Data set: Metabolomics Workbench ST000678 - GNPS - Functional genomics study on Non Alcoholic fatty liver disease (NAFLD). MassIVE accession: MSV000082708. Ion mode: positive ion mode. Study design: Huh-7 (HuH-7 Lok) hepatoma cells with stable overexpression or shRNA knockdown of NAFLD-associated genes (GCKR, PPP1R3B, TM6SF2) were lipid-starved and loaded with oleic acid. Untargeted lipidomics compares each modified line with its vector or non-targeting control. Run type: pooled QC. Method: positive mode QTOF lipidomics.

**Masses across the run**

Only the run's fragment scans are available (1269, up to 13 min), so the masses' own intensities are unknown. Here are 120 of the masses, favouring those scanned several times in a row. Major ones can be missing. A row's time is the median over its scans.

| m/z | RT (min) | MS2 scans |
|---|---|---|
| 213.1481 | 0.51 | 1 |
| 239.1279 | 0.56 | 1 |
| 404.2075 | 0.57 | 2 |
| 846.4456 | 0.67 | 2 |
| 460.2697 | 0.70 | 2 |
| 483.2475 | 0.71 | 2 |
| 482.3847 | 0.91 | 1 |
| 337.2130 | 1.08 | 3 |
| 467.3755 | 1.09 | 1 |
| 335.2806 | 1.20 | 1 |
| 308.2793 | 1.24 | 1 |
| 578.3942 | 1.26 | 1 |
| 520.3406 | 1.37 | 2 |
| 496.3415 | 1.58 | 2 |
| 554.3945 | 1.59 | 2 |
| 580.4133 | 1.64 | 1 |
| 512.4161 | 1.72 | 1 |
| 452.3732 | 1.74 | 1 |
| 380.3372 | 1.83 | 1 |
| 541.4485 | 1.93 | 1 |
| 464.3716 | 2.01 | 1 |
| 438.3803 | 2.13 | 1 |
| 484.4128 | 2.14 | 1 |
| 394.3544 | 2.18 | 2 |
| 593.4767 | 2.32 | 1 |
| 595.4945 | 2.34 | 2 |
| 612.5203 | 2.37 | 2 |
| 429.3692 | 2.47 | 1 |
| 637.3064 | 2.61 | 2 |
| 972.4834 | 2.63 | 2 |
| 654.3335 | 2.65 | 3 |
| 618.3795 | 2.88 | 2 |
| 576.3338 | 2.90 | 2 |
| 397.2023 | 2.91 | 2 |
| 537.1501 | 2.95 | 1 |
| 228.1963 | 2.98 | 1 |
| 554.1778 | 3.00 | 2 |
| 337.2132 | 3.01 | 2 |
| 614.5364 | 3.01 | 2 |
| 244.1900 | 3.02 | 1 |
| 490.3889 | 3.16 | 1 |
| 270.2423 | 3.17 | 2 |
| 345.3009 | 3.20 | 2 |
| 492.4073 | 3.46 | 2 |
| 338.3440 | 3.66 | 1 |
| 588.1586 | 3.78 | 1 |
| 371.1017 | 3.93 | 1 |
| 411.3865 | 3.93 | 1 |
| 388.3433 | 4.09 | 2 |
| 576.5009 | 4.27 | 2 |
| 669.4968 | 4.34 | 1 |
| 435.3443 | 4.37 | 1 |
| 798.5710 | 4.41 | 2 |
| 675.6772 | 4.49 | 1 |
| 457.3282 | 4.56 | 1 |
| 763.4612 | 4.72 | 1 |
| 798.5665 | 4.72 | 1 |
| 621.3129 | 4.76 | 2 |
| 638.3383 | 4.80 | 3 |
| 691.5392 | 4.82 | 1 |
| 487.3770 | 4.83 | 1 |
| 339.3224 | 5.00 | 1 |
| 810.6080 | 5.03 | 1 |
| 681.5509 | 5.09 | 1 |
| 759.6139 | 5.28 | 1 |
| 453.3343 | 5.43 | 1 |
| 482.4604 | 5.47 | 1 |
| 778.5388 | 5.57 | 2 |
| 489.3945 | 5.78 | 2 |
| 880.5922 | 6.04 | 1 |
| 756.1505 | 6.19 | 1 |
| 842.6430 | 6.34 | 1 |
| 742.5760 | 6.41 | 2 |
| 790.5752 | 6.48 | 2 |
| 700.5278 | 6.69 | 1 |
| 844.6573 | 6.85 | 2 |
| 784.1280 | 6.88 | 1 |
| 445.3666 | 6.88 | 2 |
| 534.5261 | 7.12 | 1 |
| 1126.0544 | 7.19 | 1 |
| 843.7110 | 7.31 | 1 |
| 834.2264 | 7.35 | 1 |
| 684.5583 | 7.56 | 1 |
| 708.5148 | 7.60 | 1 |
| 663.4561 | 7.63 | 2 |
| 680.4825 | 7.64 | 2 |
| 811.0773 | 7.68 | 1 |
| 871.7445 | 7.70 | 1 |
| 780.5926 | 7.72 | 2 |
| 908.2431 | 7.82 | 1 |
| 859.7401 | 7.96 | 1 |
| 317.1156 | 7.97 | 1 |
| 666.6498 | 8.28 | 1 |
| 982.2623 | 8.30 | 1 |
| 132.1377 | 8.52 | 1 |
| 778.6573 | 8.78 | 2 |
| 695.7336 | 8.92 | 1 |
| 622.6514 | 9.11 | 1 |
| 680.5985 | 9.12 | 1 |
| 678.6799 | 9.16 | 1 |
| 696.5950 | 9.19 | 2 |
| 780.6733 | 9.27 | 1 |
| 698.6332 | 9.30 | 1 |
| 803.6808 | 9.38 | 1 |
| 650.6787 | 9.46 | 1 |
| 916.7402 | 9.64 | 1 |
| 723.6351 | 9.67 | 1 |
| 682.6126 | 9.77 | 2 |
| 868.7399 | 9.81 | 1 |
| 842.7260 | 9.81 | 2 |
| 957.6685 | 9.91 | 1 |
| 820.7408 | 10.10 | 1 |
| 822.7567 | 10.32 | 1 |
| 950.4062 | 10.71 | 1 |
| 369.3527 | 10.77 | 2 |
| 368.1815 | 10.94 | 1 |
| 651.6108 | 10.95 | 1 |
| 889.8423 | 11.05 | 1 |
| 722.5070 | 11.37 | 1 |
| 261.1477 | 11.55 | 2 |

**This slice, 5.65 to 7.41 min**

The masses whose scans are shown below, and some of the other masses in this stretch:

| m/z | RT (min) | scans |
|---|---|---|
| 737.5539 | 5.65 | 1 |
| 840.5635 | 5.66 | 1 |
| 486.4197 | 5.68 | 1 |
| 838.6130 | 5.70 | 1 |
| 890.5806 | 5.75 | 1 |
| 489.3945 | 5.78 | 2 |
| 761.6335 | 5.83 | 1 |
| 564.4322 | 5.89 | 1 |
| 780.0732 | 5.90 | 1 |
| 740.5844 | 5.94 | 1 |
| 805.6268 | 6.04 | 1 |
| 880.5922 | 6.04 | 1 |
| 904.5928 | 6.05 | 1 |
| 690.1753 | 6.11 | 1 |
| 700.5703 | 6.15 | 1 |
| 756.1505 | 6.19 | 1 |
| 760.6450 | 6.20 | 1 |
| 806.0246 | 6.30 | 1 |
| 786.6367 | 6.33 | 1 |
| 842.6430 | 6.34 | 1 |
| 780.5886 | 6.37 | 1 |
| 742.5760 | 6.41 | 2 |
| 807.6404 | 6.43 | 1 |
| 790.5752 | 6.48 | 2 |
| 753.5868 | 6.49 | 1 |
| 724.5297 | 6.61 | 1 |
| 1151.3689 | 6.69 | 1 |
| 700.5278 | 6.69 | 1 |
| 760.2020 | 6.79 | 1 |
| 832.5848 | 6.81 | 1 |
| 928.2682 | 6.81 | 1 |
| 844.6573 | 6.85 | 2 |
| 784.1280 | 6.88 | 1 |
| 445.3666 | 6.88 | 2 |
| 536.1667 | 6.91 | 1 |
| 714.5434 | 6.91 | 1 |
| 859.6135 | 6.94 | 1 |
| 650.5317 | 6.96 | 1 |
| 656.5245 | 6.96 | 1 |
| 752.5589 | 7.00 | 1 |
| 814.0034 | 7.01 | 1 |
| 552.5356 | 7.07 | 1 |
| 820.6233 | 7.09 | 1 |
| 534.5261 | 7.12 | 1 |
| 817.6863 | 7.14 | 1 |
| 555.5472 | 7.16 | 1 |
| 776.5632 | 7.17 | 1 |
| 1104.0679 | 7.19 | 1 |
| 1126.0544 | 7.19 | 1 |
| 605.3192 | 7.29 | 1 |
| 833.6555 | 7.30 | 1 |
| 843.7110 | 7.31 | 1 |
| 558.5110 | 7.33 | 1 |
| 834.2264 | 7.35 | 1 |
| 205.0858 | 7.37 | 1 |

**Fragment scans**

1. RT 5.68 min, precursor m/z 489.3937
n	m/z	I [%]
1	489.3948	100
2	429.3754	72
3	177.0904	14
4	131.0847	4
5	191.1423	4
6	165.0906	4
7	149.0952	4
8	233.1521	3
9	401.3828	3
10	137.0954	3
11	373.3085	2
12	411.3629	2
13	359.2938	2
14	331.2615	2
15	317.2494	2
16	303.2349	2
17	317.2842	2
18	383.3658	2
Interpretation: The ion is C31H53O4+.

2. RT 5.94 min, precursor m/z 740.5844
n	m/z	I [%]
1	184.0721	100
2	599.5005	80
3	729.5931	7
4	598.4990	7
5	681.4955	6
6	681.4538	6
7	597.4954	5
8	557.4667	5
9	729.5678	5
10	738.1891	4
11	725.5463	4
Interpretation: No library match. Formula candidates: C46H78NO6+, score 0.24.

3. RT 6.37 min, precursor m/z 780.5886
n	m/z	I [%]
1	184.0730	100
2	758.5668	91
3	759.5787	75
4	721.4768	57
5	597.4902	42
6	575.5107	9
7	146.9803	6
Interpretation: Best ion formula, uncertain: C43H84NNaO7P+. The call may need more than this one scan.

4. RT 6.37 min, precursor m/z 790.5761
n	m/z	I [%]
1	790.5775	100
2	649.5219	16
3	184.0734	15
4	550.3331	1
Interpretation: Probably PC O-38:7, C46H80NO7P, as [M+H]+. Estimated probability 0.86.
Peak assignments:
m/z 184.0734 C5H15NO4P+
m/z 649.5219 C43H69O4+
m/z 790.5775 precursor

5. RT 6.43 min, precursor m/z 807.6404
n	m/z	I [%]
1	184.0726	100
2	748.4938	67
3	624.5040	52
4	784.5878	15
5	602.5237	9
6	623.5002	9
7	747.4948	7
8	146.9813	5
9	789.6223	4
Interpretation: Tentatively the lipid SM 42:5;O2 (C47H87N2O6P, [M+H]+).

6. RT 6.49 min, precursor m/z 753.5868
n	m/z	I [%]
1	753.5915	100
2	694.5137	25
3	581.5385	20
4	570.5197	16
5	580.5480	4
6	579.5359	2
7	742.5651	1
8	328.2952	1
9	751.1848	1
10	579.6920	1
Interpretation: Tentatively the lipid SM 36:1;O2 (C41H83N2O6P, [M+Na]+). Estimated probability 0.57.
Peak assignments:
m/z 580.5480 C40H70NO+
m/z 694.5137 C38H74NNaO6P+
m/z 753.5915 precursor

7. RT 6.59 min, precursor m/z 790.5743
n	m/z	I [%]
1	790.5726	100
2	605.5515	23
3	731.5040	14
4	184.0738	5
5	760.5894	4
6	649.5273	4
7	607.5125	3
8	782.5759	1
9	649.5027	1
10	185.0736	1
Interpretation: Tentatively the lipid PC O-38:7 (C46H80NO7P, [M+H]+). A better scan would help confirm this. Estimated probability 0.52.
Peak assignments:
m/z 184.0738 C5H15NO4P+
m/z 605.5515 C39H73O4+
m/z 731.5040 C43H72O7P+
m/z 790.5726 precursor

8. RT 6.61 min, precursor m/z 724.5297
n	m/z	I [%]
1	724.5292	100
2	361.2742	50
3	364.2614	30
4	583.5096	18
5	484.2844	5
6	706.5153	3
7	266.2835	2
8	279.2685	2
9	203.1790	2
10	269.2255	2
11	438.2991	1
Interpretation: Tentatively the lipid PE O-36:5 (C41H74NO7P, [M+H]+). Estimated probability 0.59.
Peak assignments:
m/z 266.2835 C18H36N+
m/z 279.2685 C19H35O+
m/z 361.2742 C23H37O3+
m/z 484.2844 C25H43NO6P+
m/z 583.5096 C39H67O3+
m/z 706.5153 C41H73NO6P+
m/z 724.5292 precursor

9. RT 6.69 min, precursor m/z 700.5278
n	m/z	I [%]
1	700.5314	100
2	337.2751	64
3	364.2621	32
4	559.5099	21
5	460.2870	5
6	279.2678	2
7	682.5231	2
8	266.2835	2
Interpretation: Tentatively the lipid PE O-34:3 (C39H74NO7P, [M+H]+). Estimated probability 0.58.
Peak assignments:
m/z 337.2751 C21H37O3+
m/z 559.5099 C37H67O3+
m/z 700.5314 precursor

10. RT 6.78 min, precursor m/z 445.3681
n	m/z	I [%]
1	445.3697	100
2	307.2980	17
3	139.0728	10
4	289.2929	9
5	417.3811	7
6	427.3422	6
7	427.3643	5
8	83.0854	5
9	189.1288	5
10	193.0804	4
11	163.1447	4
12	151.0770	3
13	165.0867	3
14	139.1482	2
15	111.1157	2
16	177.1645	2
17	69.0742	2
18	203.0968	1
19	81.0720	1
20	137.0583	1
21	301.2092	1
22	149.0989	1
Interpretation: Best ion formula, uncertain: C29H49O3+. The call may need more than this one scan.

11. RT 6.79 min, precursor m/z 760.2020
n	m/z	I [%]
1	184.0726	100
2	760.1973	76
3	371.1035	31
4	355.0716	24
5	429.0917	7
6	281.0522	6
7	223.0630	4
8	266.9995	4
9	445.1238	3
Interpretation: Likely siloxane background ion. A better scan would help confirm this. Estimated probability 0.93.

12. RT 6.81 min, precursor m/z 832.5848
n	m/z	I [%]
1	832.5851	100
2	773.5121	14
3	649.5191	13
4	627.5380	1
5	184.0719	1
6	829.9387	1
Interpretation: C46H84NNaO8P+; most likely C46H84NO8P as [M+Na]+. No structure assigned. Estimated probability 0.80. Likely class: Glycerophospholipids.
Peak assignments:
m/z 773.5121 C43H75NaO8P+
m/z 832.5851 precursor

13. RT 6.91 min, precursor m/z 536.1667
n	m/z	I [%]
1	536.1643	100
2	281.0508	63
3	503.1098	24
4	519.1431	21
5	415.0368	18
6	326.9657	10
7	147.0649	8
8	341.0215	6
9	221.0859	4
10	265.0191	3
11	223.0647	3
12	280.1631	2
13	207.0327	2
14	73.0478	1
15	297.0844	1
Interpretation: Likely siloxane background ion. Estimated probability 0.95.

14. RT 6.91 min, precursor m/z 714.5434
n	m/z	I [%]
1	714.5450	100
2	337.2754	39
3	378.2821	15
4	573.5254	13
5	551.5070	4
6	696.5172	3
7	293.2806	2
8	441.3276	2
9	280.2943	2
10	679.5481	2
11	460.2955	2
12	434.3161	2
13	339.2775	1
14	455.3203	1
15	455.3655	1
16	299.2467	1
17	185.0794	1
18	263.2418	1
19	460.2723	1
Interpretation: Best ion formula, uncertain: C40H77NO7P+.
Peak assignments:
m/z 551.5070 C38H65NO+•
m/z 573.5254 C38H69O3+
m/z 714.5450 precursor

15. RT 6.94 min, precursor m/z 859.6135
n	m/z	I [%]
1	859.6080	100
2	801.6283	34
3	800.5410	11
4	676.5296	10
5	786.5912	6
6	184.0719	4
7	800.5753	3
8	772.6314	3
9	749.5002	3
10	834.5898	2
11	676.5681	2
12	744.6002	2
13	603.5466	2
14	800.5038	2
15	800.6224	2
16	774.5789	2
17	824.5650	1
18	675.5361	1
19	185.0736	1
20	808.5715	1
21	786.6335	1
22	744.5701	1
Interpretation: Best ion formula, uncertain: C52H84NaO8+. This ion alone may not settle the call.

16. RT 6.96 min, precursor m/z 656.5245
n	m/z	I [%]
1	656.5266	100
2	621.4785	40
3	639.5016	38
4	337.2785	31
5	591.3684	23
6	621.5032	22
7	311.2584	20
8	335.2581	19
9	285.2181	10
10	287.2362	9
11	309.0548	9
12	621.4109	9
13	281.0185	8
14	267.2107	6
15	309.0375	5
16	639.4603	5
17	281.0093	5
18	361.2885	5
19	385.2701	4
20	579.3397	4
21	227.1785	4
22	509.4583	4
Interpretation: Best ion formula, uncertain: C41H70NO5+.

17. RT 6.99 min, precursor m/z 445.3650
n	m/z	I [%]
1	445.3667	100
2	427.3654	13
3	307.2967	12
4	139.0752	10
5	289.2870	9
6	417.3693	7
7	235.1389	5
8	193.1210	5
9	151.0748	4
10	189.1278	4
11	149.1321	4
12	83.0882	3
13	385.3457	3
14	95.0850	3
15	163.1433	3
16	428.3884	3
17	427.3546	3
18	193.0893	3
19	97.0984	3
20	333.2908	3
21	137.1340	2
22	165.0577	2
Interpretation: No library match. No confident formula. Neutral losses: H2O to 427.3546, CO to 417.3693. By mass alone: 163.1433 C7H19N2O2+, 149.1321 C11H17+, 95.0850 C7H11+.

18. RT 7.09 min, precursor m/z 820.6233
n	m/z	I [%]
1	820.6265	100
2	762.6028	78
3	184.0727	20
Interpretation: Best ion formula, uncertain: C48H87NO7P+. A better scan would help confirm this.

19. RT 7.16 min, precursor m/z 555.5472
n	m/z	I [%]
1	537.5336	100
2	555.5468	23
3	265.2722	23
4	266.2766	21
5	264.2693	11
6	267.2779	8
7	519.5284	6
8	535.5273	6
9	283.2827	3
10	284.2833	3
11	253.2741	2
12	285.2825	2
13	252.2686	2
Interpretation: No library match. Formula candidates: C34H71N2O3+, score 0.95. Top candidate: [M+H]+ of C34H70N2O3. Assuming C34H71N2O3+: fragments: 537.5336 C34H69N2O2+, 264.2693 C18H34N+. Neutral losses: H2O to 537.5336.

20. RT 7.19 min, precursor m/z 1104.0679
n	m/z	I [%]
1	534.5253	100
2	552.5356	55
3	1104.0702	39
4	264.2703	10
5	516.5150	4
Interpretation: Best ion formula, uncertain: C70H139N2O6+. Much of the strong signal is not assigned to this ion.

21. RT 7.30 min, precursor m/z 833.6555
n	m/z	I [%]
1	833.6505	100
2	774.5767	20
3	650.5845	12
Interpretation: [M+Na]+ of SM 42:3;O2, C47H91N2O6P. Estimated probability 0.97.
Peak assignments:
m/z 774.5767 C44H82NNaO6P+
m/z 833.6505 precursor

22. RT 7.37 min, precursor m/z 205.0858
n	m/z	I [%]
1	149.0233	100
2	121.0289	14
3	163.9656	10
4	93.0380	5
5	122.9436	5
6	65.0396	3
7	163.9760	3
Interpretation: Likely Monobutyl phthalate, CCCCOC(=O)c1ccccc1C(=O)O or a close isomer (C12H14O4, [M+H-H2O]+). Estimated probability 0.83. Likely class: Benzene and substituted derivatives.
Candidates for C12H14O4 [M+H-H2O]+, with the chance of each:
Monobutyl phthalate, CCCCOC(=O)c1ccccc1C(=O)O 0.39
none of these 0.61
Peak assignments:
m/z 121.0289 C7H5O2+
m/z 149.0233 C8H5O3+

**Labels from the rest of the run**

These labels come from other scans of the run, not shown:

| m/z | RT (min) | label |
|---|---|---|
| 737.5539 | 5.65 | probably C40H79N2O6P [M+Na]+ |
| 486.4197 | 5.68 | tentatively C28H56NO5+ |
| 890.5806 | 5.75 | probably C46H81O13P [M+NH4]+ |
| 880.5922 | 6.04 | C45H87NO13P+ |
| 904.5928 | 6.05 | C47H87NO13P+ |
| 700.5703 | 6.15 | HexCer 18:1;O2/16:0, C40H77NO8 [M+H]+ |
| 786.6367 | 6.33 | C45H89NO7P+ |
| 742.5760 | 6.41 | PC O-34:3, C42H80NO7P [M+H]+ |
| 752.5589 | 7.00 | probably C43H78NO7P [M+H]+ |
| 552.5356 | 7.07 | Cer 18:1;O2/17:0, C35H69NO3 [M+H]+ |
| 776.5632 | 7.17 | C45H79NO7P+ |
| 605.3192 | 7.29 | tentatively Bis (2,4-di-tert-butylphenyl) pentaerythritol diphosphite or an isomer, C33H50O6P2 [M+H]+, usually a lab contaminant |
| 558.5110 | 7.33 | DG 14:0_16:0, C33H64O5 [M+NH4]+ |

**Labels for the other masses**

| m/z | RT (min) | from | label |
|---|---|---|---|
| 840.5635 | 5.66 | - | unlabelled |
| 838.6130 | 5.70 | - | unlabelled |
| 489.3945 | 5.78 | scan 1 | probably C31H53O4+ |
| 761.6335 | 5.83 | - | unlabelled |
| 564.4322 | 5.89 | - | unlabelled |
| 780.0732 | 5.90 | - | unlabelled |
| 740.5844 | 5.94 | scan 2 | unlabelled |
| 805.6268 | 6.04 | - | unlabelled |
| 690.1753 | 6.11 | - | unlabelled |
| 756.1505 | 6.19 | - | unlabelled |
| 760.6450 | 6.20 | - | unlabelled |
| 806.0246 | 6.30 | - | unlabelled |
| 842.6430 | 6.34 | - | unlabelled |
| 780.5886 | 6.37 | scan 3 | tentatively C43H84NNaO7P+ |
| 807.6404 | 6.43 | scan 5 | tentatively SM 42:5;O2, C47H87N2O6P [M+H]+ |
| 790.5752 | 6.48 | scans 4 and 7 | likely PC O-38:7, C46H80NO7P [M+H]+ |
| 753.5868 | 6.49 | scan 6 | tentatively SM 36:1;O2, C41H83N2O6P [M+Na]+ |
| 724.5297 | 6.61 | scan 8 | tentatively PE O-36:5, C41H74NO7P [M+H]+ |
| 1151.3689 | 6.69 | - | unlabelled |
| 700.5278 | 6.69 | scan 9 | tentatively PE O-34:3, C39H74NO7P [M+H]+ |
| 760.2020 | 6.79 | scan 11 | probably a siloxane background ion |
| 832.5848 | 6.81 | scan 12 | probably C46H84NO8P [M+Na]+ |
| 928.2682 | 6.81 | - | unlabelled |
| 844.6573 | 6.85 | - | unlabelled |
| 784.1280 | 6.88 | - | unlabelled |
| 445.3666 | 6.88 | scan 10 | tentatively C29H49O3+ |
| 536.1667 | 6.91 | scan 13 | probably a siloxane background ion |
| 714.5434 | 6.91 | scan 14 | tentatively C40H77NO7P+ |
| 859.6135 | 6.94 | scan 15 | tentatively C52H84NaO8+ |
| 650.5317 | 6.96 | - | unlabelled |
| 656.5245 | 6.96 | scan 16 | tentatively C41H70NO5+ |
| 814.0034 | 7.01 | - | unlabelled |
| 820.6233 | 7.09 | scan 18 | tentatively C48H87NO7P+ |
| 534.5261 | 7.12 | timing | probably [M+H-H2O]+ of the molecule that gives 552.5356 (Cer 18:1;O2/17:0) |
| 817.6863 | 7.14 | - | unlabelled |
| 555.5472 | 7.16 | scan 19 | unlabelled |
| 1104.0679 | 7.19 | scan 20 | tentatively C70H139N2O6+ (the spectrum may be mixed) |
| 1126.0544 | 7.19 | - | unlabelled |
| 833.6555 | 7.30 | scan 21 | SM 42:3;O2, C47H91N2O6P [M+Na]+ |
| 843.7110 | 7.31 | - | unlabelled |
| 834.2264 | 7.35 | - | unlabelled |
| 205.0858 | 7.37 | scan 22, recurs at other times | likely Monobutyl phthalate or an isomer, C12H14O4 [M+H-H2O]+, usually a lab contaminant (perhaps background, or a peak's tail) |

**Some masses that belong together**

- At 7.07 min, 2 masses probably come from one molecule, Cer 18:1;O2/17:0 (C35H69NO3): 552.5356 [M+H]+ and 534.5261 [M+H-H2O]+.